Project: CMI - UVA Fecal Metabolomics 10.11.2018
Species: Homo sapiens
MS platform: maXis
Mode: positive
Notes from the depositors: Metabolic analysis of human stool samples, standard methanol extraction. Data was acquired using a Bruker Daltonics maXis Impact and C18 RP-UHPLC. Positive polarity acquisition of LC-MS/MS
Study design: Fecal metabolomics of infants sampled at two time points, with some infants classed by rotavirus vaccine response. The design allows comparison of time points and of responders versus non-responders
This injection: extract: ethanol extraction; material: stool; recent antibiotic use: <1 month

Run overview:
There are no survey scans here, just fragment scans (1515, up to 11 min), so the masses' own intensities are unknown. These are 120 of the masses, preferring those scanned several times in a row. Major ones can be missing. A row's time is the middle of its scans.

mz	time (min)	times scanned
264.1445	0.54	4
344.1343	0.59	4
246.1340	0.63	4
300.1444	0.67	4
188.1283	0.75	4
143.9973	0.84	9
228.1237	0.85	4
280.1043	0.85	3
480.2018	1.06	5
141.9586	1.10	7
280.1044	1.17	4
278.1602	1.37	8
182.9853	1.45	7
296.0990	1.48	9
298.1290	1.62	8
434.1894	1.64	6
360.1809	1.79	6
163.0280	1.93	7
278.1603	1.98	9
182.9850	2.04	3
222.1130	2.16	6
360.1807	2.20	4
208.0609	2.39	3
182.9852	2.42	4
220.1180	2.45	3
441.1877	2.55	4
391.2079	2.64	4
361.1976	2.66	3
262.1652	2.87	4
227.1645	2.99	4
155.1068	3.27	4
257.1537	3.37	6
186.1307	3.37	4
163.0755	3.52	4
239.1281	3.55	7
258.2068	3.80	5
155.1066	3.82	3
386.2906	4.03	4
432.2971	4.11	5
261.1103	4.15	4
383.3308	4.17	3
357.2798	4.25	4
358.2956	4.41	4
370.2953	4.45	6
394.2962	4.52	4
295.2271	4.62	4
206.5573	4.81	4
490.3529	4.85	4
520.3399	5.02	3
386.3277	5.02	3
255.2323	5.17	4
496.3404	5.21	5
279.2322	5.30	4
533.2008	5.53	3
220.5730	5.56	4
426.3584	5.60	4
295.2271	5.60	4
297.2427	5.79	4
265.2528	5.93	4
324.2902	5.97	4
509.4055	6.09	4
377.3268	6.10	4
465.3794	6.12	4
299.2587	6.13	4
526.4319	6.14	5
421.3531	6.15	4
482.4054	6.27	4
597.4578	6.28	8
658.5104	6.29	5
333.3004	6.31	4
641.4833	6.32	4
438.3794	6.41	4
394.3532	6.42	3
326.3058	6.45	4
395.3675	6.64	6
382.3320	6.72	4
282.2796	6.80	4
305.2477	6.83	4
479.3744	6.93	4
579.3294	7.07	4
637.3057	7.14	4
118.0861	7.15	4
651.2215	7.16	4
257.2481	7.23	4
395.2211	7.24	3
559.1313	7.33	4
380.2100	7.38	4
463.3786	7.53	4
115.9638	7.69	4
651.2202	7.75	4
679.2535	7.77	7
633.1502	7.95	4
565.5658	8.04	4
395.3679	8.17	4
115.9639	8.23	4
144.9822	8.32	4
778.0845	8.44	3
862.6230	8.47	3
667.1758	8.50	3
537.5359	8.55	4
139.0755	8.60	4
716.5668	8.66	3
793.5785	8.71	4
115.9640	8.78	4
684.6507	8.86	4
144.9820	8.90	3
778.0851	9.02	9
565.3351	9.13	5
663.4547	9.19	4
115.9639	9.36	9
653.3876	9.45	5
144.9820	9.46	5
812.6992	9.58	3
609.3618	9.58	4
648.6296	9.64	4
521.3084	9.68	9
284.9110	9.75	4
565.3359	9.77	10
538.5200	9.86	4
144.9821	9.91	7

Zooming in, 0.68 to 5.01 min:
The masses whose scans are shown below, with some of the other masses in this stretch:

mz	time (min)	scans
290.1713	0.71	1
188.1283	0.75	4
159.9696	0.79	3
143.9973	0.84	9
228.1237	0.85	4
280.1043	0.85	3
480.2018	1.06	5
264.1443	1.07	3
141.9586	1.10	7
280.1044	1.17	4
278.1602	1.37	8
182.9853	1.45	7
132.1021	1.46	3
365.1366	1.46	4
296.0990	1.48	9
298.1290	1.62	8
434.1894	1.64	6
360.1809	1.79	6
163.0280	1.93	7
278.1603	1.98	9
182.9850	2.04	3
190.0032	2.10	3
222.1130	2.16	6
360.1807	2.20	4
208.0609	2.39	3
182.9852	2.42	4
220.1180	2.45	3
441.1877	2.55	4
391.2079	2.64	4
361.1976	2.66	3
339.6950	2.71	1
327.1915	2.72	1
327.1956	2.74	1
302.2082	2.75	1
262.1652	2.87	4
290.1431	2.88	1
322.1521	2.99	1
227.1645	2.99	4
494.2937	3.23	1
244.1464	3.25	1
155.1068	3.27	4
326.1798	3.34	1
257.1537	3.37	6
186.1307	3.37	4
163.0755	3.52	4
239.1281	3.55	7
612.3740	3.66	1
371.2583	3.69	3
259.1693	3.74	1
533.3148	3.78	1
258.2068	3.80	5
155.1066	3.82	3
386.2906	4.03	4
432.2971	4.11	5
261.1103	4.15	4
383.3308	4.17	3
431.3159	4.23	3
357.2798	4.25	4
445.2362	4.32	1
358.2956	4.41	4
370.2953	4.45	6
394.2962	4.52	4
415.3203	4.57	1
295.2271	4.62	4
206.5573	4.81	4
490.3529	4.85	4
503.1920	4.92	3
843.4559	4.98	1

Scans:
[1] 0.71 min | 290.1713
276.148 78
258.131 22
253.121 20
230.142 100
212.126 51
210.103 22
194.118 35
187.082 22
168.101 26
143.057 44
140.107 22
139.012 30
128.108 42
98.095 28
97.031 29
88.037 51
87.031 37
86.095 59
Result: Fragments with one fitting formula: 140.107 C8H14NO+. No formula scored well. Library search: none.

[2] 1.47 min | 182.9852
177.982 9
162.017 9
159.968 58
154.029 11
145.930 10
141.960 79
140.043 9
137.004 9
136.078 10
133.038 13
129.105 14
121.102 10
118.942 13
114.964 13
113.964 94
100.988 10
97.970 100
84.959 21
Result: Likely inorganic or metal-containing ion.

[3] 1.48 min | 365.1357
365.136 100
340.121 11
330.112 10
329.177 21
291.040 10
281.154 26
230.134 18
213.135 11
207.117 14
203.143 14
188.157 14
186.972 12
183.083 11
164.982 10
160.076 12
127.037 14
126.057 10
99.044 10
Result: Fragments with one fitting formula: 99.044 C5H7O2+. No formula scored well. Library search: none.

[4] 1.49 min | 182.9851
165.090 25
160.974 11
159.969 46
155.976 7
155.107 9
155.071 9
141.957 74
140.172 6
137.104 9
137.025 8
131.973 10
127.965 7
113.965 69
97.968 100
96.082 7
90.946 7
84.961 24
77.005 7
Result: Likely inorganic or metal-containing ion.

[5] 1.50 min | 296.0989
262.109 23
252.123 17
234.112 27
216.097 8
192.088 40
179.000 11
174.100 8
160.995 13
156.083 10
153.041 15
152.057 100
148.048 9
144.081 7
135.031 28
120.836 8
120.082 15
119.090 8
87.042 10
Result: Fragments with one fitting formula: 144.081 C10H10N+, 135.031 C5H3N4O+. Candidate ion formulas, none certain: C11H14N5O5+, score 0.09. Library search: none.

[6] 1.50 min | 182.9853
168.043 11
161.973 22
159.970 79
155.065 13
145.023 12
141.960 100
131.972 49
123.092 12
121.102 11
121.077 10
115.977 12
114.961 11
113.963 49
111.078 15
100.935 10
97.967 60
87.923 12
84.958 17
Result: Likely inorganic or metal-containing ion.

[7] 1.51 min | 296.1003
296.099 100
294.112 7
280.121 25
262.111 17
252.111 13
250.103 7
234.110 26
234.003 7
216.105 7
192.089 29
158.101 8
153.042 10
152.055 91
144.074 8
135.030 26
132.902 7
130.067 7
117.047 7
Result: Ion formula probably C11H14N5O5+. A better scan would help confirm this.
Structure candidates for C11H13N5O5 [M+H]+, most likely first: Nc1nc2c(ncn2C2OC3(CO)COC2C3O)c(=O)[nH]1: 16% | CC1(O)C(O)=C(CO)OC1n1cnc2c(=O)[nH]c(N)nc21: 5% | none of these: 79%
Peak assignments: 135.030: C5H3N4O+ | 152.055: C4H10NO5+ | 153.042: C7H7NO3+• | 192.089: C10H12N2O2+• | 296.099: C11H14N5O5+ (precursor)

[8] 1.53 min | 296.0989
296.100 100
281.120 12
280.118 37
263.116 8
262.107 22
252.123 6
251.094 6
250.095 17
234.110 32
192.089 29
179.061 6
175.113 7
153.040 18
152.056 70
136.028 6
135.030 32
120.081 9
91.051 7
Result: Ion formula probably C11H14N5O5+.
Structure candidates for C11H13N5O5 [M+H]+, most likely first: Nc1nc2c(ncn2C2OC3(CO)COC2C3O)c(=O)[nH]1: 32% | none of these: 68%
Peak assignments: 91.051: C2H7N2O2+ | 120.081: C8H10N+ | 135.030: C5H3N4O+ | 153.040: C5H5N4O2+ | 192.089: C10H12N2O2+• | 296.100: C11H14N5O5+ (precursor)

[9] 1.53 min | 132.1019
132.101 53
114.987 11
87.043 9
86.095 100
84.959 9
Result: Ion formula probably C6H14NO2+.

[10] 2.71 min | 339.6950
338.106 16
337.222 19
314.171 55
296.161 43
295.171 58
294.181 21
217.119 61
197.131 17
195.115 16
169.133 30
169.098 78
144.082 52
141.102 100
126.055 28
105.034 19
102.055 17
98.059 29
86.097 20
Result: Fragments with one fitting formula: 126.055 C6H8NO2+, 102.055 C4H8NO2+, 86.097 C5H12N+. No formula scored well. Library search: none.

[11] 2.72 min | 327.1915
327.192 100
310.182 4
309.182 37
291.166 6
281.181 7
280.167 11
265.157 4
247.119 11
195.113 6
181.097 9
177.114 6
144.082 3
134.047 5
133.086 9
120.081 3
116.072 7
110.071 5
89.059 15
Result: Ion formula probably C16H27N2O5+.
Peak assignments: 89.059: C4H9O2+ | 120.081: C8H10N+ | 133.086: C6H13O3+ | 134.047: C7H6N2O+• | 177.114: C11H15NO+• | 181.097: C9H13N2O2+ | 195.113: C10H15N2O2+ | 309.182: C16H25N2O4+ loss of H2O | 327.192: C16H27N2O5+ (precursor)

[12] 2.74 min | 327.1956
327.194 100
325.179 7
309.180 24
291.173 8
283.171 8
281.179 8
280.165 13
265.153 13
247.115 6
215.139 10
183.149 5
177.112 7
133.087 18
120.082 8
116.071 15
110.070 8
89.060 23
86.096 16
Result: Mass differences fit 2 H2O to 291.173. Fragments with one fitting formula: 89.060 C4H9O2+, 86.096 C5H12N+. No formula scored well. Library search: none.

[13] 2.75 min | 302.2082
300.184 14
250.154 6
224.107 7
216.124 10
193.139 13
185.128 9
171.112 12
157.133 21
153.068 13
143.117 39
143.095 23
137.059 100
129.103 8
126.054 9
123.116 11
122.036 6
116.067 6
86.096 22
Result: Ion formula probably C14H28N3O4+. A better scan would help confirm this.
Structure candidates for C14H27N3O4 [M+H]+, most likely first: Gly-Ile-Leu, CCC(C)C(NC(=O)CN)C(=O)NC(CC(C)C)C(=O)O: 8% | Gly-Leu-Leu, CC(C)CC(NC(=O)C(CC(C)C)NC(=O)CN)C(=O)O: 8% | Gly-Ile-Ile, CCC(C)C(NC(=O)C(NC(=O)CN)C(C)CC)C(=O)O: 5% | Gly-Leu-Ile, CCC(C)C(NC(=O)C(CC(C)C)NC(=O)CN)C(=O)O: 5% | CC(C)CC(N)C(=O)NCC(=O)NC(CC(C)C)C(=O)O: 4% | none of these: 70%
Peak assignments: 86.096: C5H12N+ | 129.103: C6H13N2O+ | 137.059: C8H9O2+ | 143.117: C7H15N2O+ | 157.133: C8H17N2O+ | 171.112: C8H15N2O2+ | 185.128: C9H17N2O2+ | 250.154: C13H20N3O2+

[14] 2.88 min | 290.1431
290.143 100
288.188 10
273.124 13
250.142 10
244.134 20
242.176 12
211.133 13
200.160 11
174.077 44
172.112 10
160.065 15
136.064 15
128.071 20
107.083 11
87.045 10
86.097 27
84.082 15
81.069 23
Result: Fragments with one fitting formula: 174.077 C7H12NO4+, 172.112 C12H14N+, 128.071 C6H10NO2+, 87.045 C4H7O2+. No formula scored well. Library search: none.

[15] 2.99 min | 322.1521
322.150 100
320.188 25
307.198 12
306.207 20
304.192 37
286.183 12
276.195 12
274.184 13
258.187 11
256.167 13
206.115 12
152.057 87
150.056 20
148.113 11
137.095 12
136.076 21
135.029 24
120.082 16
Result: Fragments with one fitting formula: 136.076 C8H10NO+. No formula scored well. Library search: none.

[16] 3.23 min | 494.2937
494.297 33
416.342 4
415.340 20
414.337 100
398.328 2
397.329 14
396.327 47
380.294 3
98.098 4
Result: Ion C27H44NO5S+, likely [M+H]+ of C27H43NO5S; structure open.
Peak assignments: 396.327: C27H42NO+ loss of H2O4S | 414.337: C27H44NO2+ loss of SO3 | 494.297: C27H44NO5S+ (precursor)

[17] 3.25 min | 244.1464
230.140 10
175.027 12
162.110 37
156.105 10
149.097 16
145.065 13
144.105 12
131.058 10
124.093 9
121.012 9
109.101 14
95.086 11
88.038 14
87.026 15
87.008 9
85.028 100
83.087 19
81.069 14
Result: Fragments with one fitting formula: 149.097 C10H13O+. No formula scored well. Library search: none.

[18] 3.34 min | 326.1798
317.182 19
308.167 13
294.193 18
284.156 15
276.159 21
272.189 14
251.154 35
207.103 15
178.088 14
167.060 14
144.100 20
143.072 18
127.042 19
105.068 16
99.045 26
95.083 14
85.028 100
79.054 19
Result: Fragments with one fitting formula: 85.028 C4H5O2+. No formula scored well. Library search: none.

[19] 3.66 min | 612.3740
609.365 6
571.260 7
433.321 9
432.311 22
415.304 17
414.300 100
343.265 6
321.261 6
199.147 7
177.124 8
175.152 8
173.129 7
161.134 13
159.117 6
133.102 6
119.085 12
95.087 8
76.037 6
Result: Ion C32H54NO10+, likely [M+H]+ of C32H53NO10; structure open.
Peak assignments: 119.085: C9H11+ | 159.117: C12H15+ | 199.147: C15H19+ | 414.300: C26H40NO3+ | 432.311: C26H42NO4+

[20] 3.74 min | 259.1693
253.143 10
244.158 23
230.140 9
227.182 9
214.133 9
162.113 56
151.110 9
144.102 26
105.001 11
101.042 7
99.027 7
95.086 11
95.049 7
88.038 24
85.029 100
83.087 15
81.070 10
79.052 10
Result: Fragments with one fitting formula: 95.086 C7H11+, 95.049 C6H7O+, 85.029 C4H5O2+, 81.070 C6H9+. No formula scored well. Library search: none.

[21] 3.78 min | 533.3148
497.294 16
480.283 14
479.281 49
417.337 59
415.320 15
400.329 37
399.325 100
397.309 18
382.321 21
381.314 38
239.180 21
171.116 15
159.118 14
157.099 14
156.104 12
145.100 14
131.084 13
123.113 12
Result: Ion C27H49O8S+, likely [M+H]+ of C27H48O8S; structure open. Much of the strong signal is not assigned to this ion.

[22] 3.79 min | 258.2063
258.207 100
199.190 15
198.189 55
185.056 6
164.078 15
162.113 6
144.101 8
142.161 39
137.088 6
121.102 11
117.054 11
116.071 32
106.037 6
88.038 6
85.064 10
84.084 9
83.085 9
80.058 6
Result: Ion formula C14H28NO3+; adduct and structure open. A better scan would help confirm this.

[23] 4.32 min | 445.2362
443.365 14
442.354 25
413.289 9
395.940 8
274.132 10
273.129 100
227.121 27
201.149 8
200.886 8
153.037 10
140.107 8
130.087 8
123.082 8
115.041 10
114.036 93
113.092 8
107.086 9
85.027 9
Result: Fragments with one fitting formula: 140.107 C8H14NO+. No formula scored well. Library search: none.

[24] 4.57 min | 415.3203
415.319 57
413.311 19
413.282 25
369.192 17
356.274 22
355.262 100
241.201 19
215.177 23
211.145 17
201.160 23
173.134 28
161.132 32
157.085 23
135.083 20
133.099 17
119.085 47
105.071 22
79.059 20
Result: Ion formula probably C27H43O3+. A better scan would help confirm this.

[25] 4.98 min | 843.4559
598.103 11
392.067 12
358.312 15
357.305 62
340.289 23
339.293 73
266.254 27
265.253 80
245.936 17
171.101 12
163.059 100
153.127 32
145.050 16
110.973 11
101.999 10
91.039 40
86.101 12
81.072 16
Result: Fragments with one fitting formula: 171.101 C9H15O3+, 153.127 C10H17O+, 91.039 C3H7O3+. No formula scored well. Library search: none.

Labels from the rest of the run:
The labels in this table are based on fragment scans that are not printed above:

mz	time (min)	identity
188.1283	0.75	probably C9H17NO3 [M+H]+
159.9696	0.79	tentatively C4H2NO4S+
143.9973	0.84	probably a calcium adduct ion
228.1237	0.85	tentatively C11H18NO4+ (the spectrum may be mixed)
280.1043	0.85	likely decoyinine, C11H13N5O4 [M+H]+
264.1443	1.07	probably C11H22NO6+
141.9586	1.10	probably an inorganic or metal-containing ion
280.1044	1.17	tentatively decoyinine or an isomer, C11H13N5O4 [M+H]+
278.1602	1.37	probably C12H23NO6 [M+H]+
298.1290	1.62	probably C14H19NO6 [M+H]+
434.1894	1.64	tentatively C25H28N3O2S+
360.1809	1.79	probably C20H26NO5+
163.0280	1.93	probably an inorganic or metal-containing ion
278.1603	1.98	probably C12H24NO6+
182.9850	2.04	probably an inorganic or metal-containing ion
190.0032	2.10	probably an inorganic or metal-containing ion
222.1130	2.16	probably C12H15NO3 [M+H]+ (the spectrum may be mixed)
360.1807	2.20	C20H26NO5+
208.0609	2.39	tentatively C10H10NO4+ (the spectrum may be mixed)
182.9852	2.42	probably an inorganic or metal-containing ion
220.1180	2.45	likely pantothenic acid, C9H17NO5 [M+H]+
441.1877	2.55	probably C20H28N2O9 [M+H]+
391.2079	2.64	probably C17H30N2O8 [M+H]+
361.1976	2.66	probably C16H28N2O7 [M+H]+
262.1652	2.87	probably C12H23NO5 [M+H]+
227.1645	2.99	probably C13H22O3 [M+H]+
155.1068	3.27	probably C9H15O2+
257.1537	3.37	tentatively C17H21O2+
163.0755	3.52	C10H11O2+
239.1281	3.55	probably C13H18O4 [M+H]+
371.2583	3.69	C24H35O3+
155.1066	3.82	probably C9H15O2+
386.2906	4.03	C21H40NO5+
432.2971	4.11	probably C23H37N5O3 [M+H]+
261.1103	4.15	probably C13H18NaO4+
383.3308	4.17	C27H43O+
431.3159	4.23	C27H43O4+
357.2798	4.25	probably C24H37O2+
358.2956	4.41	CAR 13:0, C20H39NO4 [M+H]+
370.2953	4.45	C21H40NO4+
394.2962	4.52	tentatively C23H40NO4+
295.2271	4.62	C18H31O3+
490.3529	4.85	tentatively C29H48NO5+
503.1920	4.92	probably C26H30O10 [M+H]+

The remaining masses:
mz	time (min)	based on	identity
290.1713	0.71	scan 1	unknown
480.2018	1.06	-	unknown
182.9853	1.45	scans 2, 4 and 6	probably an inorganic or metal-containing ion
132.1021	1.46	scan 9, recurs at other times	tentatively C6H14NO2+ (perhaps background, or a peak's tail)
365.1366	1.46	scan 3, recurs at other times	unknown (perhaps background, or a peak's tail)
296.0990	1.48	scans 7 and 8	tentatively C11H14N5O5+
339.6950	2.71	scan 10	unknown
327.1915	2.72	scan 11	tentatively C16H27N2O5+
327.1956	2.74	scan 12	unknown
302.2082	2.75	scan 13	tentatively C14H28N3O4+
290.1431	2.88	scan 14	unknown
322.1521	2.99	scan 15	unknown
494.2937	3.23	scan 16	probably C27H43NO5S [M+H]+
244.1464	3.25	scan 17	unknown
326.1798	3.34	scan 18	unknown
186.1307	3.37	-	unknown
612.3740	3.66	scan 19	probably C32H53NO10 [M+H]+
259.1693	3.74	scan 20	unknown
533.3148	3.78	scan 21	probably C27H48O8S [M+H]+ (the spectrum may be mixed)
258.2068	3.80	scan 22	probably C14H28NO3+
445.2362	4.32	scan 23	unknown
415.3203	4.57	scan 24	tentatively C27H43O3+
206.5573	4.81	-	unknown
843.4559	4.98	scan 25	unknown